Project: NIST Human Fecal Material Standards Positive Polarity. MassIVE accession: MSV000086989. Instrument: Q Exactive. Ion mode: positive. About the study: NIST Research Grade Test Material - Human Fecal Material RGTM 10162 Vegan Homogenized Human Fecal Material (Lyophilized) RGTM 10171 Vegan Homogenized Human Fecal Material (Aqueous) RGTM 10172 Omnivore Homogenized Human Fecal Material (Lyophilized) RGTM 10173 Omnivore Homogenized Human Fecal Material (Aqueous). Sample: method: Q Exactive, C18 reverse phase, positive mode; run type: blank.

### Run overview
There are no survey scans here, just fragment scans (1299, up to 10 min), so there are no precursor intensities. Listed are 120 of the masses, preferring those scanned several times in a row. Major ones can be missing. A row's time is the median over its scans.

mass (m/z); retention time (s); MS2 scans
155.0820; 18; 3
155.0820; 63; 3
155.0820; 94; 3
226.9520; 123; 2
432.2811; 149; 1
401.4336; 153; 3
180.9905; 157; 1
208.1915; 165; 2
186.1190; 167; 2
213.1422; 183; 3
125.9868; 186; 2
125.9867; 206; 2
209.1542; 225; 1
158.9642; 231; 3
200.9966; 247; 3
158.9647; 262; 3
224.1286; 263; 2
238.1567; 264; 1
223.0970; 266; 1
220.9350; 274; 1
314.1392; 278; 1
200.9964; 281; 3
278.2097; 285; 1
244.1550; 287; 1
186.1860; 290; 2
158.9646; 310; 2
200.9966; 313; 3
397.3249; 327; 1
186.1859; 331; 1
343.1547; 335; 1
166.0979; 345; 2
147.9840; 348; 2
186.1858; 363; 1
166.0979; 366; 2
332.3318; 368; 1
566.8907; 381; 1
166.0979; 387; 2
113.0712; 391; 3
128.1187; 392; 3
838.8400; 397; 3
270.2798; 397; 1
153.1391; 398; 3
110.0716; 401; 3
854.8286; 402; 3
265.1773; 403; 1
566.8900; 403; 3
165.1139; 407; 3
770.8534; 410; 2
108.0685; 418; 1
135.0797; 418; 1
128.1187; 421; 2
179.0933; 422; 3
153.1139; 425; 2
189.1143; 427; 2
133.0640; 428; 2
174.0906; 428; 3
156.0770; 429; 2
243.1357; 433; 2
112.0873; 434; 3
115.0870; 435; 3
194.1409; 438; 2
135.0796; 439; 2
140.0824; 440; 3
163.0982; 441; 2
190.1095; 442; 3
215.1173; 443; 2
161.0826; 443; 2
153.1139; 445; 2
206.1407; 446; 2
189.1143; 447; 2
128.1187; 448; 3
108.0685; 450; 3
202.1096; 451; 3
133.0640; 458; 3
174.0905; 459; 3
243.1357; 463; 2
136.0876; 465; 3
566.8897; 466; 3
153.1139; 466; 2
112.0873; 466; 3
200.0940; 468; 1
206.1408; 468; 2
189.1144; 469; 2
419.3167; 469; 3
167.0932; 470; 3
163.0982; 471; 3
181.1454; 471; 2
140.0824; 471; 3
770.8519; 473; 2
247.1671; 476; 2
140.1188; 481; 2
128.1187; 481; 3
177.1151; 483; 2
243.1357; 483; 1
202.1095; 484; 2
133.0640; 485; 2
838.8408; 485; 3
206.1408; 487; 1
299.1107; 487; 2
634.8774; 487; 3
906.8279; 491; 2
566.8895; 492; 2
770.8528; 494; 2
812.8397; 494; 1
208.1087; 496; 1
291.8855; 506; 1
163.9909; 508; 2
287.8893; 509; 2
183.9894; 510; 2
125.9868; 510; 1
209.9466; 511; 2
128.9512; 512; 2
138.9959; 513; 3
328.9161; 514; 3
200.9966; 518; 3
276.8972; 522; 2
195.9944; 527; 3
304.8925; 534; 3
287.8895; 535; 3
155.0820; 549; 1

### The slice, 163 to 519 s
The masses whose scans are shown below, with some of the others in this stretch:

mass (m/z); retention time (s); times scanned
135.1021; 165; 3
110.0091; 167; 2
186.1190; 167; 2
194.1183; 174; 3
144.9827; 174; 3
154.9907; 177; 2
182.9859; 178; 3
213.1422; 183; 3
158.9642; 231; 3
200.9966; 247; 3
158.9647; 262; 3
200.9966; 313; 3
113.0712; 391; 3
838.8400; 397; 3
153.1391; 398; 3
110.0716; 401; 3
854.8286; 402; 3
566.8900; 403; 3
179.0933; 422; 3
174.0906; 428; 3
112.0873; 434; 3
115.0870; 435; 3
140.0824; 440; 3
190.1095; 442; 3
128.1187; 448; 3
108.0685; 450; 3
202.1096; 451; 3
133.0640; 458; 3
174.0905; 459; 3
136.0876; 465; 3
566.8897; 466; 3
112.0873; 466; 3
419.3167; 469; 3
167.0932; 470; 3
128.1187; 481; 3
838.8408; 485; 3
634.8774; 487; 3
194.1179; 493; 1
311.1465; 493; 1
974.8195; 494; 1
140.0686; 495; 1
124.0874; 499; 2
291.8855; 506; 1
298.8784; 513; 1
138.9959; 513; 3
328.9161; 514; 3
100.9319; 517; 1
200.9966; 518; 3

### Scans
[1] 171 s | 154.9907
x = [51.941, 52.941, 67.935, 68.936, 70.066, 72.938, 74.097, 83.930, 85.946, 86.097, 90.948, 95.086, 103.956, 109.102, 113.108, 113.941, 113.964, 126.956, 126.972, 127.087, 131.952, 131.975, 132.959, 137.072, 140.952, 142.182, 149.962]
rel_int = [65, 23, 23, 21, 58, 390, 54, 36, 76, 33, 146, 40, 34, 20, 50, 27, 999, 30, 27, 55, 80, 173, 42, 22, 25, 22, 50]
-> Likely inorganic or metal-containing ion.

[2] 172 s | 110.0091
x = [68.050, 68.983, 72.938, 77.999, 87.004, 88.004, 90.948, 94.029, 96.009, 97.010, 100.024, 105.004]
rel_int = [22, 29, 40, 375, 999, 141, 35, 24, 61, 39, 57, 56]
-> Probably not a sample metabolite as such: magnesium adduct ion, MgC3H4NO2+.

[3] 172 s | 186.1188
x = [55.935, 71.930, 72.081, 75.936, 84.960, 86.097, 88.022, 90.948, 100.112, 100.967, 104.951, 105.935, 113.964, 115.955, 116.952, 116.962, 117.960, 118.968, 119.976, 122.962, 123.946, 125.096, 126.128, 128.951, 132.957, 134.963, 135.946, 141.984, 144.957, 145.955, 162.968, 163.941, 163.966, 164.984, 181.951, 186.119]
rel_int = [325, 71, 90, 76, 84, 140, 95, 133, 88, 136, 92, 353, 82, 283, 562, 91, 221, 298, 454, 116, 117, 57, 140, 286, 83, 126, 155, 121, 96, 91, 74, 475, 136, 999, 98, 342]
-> Likely inorganic or metal-containing ion.

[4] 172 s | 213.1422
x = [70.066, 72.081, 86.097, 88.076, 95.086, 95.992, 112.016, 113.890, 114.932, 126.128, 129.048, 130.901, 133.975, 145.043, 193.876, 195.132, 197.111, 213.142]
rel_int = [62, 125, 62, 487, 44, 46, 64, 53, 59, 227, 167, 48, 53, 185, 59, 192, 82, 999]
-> Neutral losses: H2O to 195.132.

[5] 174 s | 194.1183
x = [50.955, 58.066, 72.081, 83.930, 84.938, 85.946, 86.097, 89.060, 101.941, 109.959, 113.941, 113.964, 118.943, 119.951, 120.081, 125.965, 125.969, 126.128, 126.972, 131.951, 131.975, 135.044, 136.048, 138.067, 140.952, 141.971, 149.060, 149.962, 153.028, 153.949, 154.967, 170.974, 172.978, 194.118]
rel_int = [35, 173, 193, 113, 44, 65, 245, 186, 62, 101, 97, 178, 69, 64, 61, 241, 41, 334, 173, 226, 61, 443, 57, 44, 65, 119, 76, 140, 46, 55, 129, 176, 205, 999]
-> C11H16NO2+; most likely C11H15NO2 as [M+H]+. No structure assigned.

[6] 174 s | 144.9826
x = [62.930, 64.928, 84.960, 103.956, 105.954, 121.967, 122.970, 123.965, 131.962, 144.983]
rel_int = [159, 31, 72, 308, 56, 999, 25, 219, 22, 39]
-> Likely inorganic or metal-containing ion.

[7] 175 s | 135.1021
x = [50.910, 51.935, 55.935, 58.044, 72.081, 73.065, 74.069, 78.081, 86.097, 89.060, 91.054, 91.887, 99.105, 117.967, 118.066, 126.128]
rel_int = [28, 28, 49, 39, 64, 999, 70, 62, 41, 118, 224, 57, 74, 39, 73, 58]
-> Likely 2-(2-Ethoxyethoxy)ethanol, CCOCCOCCO (C6H14O3, [M+H]+). Likely class: Organooxygen compounds.
Structure candidates for C6H14O3 [M+H]+, most likely first: 0.81 2-(2-Ethoxyethoxy)ethanol, CCOCCOCCO; 0.19 other
Assigned peaks: 73.065: C4H9O+ from *CCOCC; 89.060: C4H9O2+ loss of C2H6O

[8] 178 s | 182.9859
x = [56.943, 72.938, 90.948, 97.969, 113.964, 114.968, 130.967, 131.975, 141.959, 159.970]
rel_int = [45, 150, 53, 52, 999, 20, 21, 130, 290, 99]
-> Likely inorganic or metal-containing ion.

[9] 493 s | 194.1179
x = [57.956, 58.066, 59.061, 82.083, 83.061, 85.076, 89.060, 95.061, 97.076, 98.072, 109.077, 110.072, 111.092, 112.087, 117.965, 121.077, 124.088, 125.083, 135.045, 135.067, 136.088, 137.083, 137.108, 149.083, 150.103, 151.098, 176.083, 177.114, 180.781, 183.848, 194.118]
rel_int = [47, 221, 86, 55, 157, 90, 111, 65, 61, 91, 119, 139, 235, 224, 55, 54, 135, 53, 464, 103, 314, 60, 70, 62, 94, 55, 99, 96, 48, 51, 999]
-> Composition C11H16NO2+; not identified further. A better scan would help confirm this.

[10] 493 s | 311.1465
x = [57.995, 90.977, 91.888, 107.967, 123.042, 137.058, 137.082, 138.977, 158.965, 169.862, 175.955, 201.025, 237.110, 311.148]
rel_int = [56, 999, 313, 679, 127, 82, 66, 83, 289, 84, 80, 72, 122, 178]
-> Tentative composition C14H24NaO6+. This spectrum alone may not be enough to confirm it. Much of the strong signal is not assigned to this ion.

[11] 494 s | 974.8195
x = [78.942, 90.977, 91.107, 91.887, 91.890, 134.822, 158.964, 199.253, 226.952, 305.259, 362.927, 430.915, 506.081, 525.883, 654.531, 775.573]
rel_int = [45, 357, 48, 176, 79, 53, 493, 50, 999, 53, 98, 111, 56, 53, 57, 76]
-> Likely salt cluster ion.

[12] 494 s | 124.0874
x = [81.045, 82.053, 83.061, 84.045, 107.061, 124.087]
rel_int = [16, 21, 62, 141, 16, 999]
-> Composition C6H10N3+; not identified further.

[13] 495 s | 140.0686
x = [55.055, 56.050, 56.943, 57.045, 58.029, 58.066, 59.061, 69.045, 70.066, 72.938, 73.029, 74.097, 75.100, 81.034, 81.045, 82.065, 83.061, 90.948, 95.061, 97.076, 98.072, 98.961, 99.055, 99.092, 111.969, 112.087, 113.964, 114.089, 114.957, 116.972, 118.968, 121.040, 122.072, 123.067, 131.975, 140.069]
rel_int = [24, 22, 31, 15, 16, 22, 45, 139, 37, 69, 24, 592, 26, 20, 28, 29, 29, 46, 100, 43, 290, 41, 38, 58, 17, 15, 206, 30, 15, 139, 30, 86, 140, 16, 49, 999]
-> Unknown.

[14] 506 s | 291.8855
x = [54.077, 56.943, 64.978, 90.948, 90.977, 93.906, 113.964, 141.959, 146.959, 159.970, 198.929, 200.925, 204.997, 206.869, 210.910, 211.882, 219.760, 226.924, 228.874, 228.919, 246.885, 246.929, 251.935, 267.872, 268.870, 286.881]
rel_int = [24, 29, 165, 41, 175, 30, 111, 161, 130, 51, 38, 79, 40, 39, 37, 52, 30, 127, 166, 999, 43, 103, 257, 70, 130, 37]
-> Likely inorganic or metal-containing ion.

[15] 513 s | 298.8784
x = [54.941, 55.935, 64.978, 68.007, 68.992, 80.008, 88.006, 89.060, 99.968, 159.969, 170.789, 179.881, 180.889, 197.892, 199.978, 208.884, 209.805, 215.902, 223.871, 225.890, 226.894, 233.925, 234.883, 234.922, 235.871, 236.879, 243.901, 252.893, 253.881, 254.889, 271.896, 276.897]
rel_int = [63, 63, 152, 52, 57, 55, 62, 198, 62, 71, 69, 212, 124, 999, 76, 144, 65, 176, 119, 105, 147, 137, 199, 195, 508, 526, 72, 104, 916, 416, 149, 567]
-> Likely inorganic or metal-containing ion.

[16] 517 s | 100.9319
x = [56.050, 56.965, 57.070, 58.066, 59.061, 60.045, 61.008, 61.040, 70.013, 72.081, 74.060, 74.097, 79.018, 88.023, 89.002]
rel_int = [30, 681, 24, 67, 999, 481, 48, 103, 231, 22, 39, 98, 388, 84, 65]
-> No annotation.

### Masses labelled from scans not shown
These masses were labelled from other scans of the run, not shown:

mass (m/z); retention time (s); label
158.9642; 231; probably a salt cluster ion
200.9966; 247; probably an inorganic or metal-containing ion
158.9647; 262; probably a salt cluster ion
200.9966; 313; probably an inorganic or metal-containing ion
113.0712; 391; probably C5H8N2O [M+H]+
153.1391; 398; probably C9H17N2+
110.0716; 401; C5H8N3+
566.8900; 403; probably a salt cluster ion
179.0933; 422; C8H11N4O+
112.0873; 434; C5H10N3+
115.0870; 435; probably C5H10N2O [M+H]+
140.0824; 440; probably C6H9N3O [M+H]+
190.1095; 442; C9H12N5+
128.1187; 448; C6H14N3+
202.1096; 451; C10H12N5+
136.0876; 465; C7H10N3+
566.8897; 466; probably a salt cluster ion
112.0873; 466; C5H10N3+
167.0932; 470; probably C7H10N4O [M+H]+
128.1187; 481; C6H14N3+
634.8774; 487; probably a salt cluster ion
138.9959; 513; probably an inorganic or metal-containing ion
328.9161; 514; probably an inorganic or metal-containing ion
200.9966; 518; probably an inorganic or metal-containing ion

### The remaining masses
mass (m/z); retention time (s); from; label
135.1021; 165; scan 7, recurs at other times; likely 2-(2-Ethoxyethoxy)ethanol, C6H14O3 [M+H]+, usually a lab contaminant (perhaps background, or a peak's tail)
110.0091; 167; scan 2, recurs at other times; probably a magnesium adduct ion (perhaps background, or a peak's tail)
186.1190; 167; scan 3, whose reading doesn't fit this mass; unassigned
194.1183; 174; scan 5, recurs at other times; probably C11H15NO2 [M+H]+ (perhaps background, or a peak's tail)
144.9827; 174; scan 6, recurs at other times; probably an inorganic or metal-containing ion (perhaps background, or a peak's tail)
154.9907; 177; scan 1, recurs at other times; probably an inorganic or metal-containing ion (perhaps background, or a peak's tail)
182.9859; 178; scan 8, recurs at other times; probably an inorganic or metal-containing ion (perhaps background, or a peak's tail)
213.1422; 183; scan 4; unassigned
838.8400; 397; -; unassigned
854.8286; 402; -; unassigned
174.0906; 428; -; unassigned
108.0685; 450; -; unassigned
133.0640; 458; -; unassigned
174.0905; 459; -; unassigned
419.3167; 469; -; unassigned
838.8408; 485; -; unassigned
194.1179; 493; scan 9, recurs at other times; probably C11H16NO2+ (perhaps background, or a peak's tail)
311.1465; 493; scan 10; tentatively C14H24NaO6+ (the spectrum may be mixed)
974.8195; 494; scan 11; probably a salt cluster ion
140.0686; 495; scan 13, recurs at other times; unassigned (perhaps background, or a peak's tail)
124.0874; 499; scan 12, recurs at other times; probably C6H10N3+ (perhaps background, or a peak's tail)
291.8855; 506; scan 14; probably an inorganic or metal-containing ion
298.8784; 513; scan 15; probably an inorganic or metal-containing ion
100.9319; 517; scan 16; unassigned